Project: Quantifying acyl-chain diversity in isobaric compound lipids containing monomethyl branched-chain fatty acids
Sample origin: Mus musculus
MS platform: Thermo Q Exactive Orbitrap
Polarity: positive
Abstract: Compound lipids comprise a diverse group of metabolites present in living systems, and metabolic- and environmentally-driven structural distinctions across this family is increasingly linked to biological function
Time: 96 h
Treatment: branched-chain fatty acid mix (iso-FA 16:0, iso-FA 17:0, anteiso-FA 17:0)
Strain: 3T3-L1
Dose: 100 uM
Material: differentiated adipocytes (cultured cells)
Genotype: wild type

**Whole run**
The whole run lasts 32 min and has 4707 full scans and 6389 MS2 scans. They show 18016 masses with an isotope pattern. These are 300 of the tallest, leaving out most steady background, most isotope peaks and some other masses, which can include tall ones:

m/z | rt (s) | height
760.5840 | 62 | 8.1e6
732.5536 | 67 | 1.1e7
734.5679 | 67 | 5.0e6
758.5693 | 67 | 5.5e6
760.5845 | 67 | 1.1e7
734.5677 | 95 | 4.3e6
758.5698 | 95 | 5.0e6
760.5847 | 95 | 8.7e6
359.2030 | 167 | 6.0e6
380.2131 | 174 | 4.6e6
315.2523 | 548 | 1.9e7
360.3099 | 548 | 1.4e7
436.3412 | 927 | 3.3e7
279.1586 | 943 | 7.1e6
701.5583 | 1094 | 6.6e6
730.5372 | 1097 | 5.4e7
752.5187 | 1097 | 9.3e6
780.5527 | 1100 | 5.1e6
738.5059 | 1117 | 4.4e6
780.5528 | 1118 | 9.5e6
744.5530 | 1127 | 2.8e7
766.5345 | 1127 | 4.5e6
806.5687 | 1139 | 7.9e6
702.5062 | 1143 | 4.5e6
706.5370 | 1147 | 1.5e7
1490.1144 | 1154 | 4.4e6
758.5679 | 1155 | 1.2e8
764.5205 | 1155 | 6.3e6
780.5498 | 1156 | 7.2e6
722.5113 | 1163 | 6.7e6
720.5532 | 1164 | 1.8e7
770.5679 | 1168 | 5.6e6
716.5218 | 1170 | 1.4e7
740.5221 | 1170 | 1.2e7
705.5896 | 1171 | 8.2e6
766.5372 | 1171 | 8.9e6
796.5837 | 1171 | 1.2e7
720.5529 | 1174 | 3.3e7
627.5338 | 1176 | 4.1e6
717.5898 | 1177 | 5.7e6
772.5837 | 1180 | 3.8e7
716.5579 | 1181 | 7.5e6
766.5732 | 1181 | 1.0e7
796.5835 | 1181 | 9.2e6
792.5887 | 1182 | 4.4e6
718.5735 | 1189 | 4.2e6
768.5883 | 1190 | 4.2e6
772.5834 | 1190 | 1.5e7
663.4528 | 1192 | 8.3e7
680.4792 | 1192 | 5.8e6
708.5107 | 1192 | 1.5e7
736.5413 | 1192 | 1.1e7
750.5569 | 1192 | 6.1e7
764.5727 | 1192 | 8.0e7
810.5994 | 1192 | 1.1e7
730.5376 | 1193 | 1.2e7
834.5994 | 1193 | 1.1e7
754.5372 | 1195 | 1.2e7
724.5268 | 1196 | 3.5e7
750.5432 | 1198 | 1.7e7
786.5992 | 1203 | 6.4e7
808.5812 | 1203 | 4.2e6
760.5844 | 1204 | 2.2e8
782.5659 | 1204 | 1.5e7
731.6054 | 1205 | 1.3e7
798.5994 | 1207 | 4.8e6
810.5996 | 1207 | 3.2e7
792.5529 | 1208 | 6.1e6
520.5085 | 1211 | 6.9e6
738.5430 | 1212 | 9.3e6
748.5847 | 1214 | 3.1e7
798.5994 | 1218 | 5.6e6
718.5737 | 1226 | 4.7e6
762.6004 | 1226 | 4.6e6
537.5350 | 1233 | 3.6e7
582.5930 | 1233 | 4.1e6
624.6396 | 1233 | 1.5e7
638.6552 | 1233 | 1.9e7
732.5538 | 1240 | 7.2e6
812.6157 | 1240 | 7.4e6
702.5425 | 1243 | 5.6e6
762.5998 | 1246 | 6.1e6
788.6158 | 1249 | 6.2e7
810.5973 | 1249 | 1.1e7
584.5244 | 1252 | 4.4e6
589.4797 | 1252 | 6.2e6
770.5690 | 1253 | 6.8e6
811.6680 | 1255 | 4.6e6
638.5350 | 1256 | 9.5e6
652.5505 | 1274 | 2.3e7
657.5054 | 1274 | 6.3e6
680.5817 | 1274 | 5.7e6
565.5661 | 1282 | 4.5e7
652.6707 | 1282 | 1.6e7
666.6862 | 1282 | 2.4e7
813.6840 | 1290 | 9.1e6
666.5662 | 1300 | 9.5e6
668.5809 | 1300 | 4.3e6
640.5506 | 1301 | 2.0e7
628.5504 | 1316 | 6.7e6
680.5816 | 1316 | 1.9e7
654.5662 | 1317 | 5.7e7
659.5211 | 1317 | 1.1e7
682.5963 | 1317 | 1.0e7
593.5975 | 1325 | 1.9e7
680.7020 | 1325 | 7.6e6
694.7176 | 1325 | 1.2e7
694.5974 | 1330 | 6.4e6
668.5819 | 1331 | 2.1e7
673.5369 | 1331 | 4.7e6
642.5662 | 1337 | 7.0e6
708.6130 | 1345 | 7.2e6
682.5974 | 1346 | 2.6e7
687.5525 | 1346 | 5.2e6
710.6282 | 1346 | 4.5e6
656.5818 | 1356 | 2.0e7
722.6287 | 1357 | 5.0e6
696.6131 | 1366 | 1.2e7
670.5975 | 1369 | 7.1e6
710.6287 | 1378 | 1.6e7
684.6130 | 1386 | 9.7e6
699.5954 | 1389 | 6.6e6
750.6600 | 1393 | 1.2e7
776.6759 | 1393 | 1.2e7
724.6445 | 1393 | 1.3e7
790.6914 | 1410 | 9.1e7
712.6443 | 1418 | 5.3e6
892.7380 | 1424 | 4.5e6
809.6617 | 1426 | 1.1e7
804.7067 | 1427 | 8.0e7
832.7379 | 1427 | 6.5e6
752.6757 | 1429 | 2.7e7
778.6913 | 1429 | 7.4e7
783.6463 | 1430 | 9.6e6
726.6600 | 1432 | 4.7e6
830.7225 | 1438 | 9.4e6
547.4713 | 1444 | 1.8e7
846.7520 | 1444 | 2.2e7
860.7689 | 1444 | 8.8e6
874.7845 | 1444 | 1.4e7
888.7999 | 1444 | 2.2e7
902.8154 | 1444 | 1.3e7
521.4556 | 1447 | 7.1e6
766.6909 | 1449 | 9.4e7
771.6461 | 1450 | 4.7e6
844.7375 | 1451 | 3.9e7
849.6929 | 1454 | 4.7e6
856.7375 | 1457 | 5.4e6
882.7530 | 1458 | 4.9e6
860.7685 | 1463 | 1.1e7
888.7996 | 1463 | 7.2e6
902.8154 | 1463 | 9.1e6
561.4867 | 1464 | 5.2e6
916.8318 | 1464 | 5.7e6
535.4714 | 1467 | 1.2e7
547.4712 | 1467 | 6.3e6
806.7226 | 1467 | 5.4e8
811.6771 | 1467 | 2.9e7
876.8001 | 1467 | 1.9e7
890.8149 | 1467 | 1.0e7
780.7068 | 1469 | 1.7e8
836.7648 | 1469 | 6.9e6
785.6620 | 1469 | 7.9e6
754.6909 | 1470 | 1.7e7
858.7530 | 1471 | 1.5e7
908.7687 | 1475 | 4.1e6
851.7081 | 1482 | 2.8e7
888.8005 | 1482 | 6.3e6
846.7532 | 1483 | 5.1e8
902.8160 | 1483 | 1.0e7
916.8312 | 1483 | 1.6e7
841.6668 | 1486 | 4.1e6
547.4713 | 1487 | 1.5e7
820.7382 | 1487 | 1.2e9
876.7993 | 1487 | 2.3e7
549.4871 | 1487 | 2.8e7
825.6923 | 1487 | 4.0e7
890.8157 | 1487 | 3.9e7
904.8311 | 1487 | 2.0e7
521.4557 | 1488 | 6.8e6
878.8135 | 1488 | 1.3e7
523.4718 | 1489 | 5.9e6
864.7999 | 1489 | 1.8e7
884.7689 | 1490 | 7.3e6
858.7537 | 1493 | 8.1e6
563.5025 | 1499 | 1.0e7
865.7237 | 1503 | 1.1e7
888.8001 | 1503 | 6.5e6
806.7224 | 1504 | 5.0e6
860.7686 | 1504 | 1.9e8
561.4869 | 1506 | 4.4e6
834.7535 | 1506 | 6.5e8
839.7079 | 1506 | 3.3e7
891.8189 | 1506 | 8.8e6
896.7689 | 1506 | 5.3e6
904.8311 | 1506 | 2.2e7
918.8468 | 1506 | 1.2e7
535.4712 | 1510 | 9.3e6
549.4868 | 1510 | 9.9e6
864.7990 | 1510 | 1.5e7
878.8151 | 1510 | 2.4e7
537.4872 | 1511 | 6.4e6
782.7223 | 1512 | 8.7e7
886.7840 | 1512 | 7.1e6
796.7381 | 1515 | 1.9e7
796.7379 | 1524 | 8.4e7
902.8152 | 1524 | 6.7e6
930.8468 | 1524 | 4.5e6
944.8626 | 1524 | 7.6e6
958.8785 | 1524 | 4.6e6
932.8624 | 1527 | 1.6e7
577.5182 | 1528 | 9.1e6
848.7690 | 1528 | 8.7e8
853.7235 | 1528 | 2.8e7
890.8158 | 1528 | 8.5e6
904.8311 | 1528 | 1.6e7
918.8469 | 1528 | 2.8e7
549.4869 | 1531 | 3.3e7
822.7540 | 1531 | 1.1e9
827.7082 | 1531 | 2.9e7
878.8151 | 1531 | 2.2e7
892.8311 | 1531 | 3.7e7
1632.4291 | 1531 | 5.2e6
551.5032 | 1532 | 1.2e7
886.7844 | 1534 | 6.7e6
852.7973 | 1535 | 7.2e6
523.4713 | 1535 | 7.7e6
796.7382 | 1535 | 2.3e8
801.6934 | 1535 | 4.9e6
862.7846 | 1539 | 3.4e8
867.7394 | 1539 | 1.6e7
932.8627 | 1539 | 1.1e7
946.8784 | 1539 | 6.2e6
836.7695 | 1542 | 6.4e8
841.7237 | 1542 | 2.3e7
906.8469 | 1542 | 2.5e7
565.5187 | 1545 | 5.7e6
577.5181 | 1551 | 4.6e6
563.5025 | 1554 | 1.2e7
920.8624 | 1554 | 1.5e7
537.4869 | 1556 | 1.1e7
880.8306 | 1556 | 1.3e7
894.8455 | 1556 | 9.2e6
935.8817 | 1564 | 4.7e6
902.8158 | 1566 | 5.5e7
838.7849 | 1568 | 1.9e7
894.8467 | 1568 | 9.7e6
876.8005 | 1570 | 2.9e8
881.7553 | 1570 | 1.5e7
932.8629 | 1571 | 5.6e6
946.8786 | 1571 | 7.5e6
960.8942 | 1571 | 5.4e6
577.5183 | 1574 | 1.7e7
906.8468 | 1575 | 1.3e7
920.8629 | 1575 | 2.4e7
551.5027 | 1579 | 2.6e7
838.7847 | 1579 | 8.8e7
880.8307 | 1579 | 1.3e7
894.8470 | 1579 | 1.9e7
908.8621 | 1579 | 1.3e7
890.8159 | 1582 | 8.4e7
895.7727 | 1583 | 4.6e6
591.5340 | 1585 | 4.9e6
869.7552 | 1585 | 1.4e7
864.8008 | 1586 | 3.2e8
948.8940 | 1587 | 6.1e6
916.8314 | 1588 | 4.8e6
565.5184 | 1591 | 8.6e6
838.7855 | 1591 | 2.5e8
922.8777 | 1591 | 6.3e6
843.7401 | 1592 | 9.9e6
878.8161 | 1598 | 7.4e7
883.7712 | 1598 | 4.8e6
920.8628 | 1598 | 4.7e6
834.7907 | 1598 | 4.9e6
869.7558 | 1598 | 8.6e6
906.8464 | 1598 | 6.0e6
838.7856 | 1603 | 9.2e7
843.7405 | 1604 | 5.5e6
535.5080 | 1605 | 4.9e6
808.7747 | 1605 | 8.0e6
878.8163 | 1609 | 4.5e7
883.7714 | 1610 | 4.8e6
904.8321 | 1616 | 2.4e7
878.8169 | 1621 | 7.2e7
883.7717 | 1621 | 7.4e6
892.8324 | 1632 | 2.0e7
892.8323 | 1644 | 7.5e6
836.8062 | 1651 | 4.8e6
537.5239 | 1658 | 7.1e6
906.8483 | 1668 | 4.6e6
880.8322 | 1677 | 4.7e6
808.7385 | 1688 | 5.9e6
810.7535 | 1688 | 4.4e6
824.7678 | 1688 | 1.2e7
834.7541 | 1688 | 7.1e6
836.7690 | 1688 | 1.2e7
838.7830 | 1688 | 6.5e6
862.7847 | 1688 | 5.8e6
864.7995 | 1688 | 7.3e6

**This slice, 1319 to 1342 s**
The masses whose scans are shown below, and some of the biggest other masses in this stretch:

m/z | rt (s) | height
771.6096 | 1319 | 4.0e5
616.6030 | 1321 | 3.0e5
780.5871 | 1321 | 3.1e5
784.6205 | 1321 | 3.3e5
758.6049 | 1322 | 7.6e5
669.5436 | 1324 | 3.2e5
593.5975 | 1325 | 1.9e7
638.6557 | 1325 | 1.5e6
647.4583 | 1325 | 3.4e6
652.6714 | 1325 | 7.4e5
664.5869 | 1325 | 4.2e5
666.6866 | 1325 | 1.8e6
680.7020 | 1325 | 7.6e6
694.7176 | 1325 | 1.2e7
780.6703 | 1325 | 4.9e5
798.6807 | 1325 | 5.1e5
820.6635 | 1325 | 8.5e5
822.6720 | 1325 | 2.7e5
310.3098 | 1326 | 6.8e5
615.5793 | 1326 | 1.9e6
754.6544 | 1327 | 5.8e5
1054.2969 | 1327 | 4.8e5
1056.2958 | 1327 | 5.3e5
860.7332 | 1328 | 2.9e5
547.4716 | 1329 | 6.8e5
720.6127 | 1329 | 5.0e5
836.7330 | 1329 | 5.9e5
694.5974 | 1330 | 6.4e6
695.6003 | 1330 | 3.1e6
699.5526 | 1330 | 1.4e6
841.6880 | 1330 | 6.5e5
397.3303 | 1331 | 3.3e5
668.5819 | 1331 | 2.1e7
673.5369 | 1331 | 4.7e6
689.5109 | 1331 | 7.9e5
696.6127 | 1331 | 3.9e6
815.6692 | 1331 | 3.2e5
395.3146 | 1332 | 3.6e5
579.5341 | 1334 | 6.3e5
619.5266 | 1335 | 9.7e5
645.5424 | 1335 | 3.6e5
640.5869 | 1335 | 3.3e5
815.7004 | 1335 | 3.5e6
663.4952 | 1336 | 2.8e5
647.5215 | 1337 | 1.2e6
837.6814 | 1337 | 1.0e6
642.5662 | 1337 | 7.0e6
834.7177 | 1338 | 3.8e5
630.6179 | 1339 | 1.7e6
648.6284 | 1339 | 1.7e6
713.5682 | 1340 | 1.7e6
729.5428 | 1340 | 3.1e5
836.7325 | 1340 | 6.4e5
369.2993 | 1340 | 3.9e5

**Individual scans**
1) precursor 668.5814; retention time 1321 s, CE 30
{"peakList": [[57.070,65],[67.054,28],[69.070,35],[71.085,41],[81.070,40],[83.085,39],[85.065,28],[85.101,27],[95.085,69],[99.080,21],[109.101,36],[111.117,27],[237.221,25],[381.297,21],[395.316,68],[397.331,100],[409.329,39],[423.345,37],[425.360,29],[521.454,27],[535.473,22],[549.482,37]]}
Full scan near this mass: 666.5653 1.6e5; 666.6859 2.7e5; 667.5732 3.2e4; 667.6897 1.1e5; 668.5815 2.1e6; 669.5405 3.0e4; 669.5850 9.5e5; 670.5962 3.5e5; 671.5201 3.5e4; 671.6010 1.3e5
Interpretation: The ion is C40H78NO6+. Class: Glycerolipids.

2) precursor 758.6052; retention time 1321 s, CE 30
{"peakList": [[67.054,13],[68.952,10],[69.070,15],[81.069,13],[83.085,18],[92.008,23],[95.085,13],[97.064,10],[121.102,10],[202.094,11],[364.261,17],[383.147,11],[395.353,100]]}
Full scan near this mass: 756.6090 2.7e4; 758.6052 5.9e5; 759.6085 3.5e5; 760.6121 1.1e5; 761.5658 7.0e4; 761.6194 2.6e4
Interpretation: C43H85NO7P+; most likely C43H84NO7P as [M+H]+. No structure assigned. Class: Glycerophospholipids.

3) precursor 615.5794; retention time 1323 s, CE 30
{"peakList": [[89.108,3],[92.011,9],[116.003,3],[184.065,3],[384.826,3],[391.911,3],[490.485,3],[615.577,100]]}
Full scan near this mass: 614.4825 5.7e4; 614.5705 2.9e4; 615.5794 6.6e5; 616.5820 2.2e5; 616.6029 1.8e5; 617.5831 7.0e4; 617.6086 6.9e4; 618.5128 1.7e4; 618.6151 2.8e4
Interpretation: The ion is C38H76N2NaO2+. Another ion of the same compound would help confirm this.

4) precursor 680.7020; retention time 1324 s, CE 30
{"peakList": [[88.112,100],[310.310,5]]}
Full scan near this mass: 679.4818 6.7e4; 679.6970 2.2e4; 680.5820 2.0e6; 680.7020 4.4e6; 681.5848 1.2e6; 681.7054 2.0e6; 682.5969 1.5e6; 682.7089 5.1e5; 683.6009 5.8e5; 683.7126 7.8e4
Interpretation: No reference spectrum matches. Formula candidates: C43H90N3O2+, score 0.61. Small ions: 88.112 C5H14N+.

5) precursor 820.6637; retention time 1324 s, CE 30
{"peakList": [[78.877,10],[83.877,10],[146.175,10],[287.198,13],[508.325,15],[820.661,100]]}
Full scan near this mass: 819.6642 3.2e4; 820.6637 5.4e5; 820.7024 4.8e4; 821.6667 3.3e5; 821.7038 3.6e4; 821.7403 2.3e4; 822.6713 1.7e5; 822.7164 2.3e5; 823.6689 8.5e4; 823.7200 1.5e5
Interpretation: The ion is C47H91NNaO8+. Another ion of the same compound would help confirm this.

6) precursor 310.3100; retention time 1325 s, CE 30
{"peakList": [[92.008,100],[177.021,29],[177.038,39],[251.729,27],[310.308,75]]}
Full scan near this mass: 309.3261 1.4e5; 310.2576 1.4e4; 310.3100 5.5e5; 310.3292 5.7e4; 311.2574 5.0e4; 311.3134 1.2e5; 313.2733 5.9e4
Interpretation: Best ion formula, uncertain: C20H40NO+. Much of the strong signal is not assigned to this ion.

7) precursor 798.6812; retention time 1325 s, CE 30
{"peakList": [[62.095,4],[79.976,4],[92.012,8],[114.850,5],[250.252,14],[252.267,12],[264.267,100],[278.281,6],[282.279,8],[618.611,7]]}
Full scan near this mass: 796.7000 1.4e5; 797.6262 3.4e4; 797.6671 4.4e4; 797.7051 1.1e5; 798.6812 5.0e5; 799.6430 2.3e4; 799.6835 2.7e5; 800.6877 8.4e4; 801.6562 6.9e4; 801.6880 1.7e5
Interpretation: hexosylceramide; HexCer 18:1;O2/23:0; C47H91NO8; [M+H]+.

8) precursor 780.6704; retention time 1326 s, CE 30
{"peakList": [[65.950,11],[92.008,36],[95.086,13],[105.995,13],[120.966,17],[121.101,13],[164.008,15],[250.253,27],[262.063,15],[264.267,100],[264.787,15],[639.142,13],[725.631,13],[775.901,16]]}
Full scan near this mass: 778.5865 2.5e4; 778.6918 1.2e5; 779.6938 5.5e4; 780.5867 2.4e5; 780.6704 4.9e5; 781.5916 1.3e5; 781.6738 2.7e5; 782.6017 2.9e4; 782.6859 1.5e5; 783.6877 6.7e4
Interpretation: C47H90NO7+; most likely C47H91NO8 as [M+H-H2O]+. No structure assigned.

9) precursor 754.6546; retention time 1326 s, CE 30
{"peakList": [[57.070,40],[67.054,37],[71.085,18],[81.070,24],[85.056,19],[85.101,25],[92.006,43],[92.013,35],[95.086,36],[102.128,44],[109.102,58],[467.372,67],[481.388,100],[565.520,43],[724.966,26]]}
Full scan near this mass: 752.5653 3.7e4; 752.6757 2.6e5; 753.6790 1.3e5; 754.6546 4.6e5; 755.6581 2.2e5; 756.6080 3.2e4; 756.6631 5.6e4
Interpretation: The ion is C45H88NO7+. Class: Glycerolipids.

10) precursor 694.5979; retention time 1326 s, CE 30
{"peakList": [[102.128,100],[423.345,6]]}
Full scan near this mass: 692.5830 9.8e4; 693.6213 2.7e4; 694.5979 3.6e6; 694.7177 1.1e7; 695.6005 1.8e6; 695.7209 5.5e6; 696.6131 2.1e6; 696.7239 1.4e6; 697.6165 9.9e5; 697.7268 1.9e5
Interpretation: Best ion formula, uncertain: C42H80NO6+. Class: Glycerolipids. The spectrum may be mixed.

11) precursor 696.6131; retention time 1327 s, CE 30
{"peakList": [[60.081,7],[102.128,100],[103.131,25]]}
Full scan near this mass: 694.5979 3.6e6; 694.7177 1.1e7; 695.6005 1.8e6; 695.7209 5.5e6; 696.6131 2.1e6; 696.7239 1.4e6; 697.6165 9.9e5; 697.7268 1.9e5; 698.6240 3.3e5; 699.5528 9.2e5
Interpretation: Best ion formula, uncertain: C42H82NO6+. This scan alone may not settle the call.

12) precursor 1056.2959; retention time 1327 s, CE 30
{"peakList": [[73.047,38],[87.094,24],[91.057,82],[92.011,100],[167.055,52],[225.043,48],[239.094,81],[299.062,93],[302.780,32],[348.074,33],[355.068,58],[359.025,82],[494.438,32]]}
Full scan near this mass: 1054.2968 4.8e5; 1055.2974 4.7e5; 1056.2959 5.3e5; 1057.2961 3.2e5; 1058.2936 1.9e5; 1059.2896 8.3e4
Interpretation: Likely siloxane background ion.

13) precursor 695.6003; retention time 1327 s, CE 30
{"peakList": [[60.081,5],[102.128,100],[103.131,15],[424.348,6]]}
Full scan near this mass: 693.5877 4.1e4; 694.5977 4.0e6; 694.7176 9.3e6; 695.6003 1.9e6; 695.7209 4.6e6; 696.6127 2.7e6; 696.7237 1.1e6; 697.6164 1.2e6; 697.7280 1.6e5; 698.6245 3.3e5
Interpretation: Best ion formula, uncertain: C42H80NO6+. Class: Glycerolipids. What was isolated is the M+1 isotope of that ion. The spectrum may be mixed.

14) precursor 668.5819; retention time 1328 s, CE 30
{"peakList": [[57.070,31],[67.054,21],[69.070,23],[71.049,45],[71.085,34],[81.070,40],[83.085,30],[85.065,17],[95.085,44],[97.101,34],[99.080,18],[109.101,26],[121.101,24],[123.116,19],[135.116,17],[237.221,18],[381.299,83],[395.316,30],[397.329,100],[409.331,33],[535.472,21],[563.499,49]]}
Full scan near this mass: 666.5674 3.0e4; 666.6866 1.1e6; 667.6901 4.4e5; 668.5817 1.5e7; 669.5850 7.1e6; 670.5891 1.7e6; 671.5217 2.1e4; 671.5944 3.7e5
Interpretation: triacylglycerol; TG 37:1; C40H74O6; [M+NH4]+.

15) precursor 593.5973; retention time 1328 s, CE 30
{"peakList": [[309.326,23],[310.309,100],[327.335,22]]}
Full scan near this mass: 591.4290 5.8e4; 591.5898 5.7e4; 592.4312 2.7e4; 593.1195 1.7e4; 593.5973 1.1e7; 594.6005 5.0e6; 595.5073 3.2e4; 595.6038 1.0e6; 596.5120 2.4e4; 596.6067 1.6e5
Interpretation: The ion is C38H77N2O2+.

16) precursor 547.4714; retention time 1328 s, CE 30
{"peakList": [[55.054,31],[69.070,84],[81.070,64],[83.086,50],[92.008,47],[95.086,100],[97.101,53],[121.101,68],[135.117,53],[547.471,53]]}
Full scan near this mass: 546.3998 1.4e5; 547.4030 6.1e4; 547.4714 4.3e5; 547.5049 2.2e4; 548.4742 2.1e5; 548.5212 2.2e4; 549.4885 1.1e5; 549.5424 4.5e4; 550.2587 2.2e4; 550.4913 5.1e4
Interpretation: The ion is C35H63O4+. Class: Glycerolipids.

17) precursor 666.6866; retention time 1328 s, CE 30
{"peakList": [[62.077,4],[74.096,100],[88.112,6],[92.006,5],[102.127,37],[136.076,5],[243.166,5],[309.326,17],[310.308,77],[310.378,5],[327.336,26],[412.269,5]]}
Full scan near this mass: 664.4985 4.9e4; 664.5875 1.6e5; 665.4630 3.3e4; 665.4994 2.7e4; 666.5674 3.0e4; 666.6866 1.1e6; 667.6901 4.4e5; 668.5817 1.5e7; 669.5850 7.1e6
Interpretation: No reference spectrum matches. No formula scored well. Small ions: 102.127 C6H16N+, 88.112 C5H14N+, 74.096 C4H12N+.

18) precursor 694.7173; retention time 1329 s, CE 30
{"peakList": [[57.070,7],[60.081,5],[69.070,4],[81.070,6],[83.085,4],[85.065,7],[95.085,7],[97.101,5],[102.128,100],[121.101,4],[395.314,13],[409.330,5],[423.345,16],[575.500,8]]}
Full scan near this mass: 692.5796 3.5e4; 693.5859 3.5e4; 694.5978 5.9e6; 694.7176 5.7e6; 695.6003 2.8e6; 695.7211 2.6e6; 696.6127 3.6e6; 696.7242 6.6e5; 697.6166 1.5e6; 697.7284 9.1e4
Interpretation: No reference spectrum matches. Formula candidates: C44H92N3O2+, score 0.24. Small ions: 102.128 C6H16N+, 95.085 C7H11+, 85.065 C5H9O+, 81.070 C6H9+, 57.070 C4H9+. The spectrum may be mixed.

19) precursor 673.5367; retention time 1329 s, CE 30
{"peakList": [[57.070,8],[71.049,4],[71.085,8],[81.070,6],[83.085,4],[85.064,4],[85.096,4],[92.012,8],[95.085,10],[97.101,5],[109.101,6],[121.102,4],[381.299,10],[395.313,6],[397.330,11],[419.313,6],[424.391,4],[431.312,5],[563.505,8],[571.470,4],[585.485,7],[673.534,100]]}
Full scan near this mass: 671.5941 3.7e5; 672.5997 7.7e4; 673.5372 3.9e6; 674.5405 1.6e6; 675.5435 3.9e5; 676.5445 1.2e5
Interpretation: Comes out with scan 14, and together they fit one molecule, C40H74O6, as [M+NH4]+ there and [M+Na]+ here. The ion is then C40H74NaO6+.

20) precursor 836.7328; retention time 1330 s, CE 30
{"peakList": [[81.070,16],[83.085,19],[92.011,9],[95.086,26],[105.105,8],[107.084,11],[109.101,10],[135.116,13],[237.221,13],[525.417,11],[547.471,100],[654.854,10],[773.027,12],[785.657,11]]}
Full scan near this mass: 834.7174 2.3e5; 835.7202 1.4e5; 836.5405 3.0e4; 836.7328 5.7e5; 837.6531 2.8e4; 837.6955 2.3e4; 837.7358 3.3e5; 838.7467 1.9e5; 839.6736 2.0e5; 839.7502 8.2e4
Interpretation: Best ion formula, uncertain: C51H98NO7+.

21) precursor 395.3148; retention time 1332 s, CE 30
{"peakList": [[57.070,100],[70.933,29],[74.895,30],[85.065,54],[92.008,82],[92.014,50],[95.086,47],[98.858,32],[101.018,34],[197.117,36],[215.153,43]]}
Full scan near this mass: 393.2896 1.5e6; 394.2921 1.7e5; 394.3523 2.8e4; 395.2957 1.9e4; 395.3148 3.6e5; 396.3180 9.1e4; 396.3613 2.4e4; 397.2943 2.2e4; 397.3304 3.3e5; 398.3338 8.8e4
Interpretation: Appears at about the same time as scan 14, which has this ion among its fragments, so it may be a piece broken off in the ion source. Going by this scan only: Best ion formula, uncertain: C24H43O4+. May be an in-source fragment. Much of the strong signal is not assigned to this ion.

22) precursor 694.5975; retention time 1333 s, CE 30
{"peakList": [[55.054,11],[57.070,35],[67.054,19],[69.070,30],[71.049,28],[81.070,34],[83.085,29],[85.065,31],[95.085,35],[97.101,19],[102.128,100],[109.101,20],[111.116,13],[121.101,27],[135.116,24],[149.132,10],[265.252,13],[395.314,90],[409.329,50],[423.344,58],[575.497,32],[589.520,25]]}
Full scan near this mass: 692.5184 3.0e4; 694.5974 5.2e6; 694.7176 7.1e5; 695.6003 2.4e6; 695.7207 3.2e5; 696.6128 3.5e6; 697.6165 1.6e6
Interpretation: The ion is C42H80NO6+. Class: Glycerolipids.

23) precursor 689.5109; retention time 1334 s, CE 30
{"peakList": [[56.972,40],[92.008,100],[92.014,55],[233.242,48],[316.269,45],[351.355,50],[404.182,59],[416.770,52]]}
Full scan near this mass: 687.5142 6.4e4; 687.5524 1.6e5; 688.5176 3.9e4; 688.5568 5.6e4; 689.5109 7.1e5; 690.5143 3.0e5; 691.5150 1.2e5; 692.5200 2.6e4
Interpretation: Comes out with scan 14, and the two masses fit one molecule, C40H74O6, as [M+NH4]+ there and [M+K]+ here. That would make the ion C40H74KO6+.

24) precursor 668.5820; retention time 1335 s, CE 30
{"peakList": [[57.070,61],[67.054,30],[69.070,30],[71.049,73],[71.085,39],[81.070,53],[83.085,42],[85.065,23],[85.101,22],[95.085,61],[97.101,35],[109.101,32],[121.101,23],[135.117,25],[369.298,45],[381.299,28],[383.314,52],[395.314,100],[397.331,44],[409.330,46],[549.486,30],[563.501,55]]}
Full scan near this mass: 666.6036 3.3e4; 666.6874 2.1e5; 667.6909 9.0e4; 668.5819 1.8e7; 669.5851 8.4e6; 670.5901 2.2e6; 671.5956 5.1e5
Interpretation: C40H78NO6+; most likely C40H74O6 as [M+NH4]+. No structure assigned. Class: Glycerolipids.

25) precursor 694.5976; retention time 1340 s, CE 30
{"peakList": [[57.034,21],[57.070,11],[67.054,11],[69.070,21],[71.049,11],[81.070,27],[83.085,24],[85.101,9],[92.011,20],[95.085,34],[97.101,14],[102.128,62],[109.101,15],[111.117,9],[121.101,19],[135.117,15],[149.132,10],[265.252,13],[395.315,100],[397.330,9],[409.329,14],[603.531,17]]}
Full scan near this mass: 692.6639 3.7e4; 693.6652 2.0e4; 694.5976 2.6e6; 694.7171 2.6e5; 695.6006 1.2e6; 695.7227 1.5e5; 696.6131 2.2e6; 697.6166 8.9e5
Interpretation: The ion is C42H80NO6+.

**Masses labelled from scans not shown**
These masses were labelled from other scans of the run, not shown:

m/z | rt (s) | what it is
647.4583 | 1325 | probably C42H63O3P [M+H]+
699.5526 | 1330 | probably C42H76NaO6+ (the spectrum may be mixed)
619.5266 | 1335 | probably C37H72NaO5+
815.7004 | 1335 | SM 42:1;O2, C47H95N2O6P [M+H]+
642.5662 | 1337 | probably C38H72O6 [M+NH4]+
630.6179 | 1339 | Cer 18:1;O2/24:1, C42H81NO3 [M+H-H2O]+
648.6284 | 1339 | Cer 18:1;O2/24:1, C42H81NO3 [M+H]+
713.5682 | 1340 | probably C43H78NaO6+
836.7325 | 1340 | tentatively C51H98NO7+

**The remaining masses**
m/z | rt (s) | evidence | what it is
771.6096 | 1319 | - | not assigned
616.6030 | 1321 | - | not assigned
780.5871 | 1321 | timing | probably [M+Na]+ of the molecule that gives 758.6049 (C43H84NO7P)
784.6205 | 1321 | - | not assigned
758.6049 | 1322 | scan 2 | probably C43H84NO7P [M+H]+
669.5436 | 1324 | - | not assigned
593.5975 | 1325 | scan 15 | probably C38H77N2O2+
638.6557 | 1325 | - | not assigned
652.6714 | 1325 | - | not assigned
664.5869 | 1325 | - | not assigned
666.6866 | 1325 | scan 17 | not assigned
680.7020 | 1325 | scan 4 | not assigned
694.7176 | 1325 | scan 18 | not assigned
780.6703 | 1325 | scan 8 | probably C47H91NO8 [M+H-H2O]+
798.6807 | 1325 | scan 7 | HexCer 18:1;O2/23:0, C47H91NO8 [M+H]+
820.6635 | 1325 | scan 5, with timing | probably [M+Na]+ of the molecule that gives 798.6807 (HexCer 18:1;O2/23:0)
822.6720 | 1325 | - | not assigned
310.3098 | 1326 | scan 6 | tentatively C20H40NO+ (the spectrum may be mixed)
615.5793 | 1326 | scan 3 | probably C38H76N2NaO2+
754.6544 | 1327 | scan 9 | C45H88NO7+
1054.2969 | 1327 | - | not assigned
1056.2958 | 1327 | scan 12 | probably a siloxane background ion
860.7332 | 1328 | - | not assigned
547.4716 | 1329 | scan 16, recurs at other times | C35H63O4+ (perhaps background, or a peak's tail)
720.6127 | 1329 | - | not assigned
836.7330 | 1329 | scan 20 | tentatively C51H98NO7+
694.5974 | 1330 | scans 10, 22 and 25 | tentatively C42H80NO6+ (the spectrum may be mixed)
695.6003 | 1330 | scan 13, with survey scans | probably an isotope peak of 694.5974
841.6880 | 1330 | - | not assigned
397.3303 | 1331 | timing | probably an in-source fragment of the molecule that gives 668.5819 (TG 37:1)
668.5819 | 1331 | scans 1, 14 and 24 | TG 37:1, C40H74O6 [M+NH4]+
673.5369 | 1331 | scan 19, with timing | probably [M+Na]+ of the molecule that gives 668.5819 (TG 37:1)
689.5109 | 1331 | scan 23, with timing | probably [M+K]+ of the molecule that gives 668.5819 (TG 37:1)
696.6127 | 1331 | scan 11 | tentatively C42H82NO6+
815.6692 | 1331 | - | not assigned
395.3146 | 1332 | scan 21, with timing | C24H43O4+, probably an in-source fragment of the molecule that gives 668.5819 (TG 37:1)
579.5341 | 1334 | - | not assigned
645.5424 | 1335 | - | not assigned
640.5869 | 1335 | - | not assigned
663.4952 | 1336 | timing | probably [M+K]+ of the molecule that gives 642.5662 (C38H72O6)
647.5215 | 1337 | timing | probably [M+Na]+ of the molecule that gives 642.5662 (C38H72O6)
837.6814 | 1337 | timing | probably [M+Na]+ of the molecule that gives 815.7004 (SM 42:1;O2)
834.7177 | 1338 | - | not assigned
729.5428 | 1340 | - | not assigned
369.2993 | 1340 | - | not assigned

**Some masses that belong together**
- At 1322 s, 2 masses probably come from one molecule, C43H84NO7P: 758.6049 [M+H]+ and 780.5871 [M+Na]+.
- At 1325 s, 2 masses probably come from one molecule, HexCer 18:1;O2/23:0 (C47H91NO8): 798.6807 [M+H]+ and 820.6635 [M+Na]+.
- At 1331 s, 5 masses probably come from one molecule, TG 37:1 (C40H74O6): 668.5819 [M+NH4]+, 673.5369 [M+Na]+, 689.5109 [M+K]+, 395.3146 fragment and 397.3303 fragment.
- At 1335 s, 2 masses probably come from one molecule, SM 42:1;O2 (C47H95N2O6P): 815.7004 [M+H]+ and 837.6814 [M+Na]+.
- At 1337 s, 3 masses probably come from one molecule, C38H72O6: 642.5662 [M+NH4]+, 647.5215 [M+Na]+ and 663.4952 [M+K]+.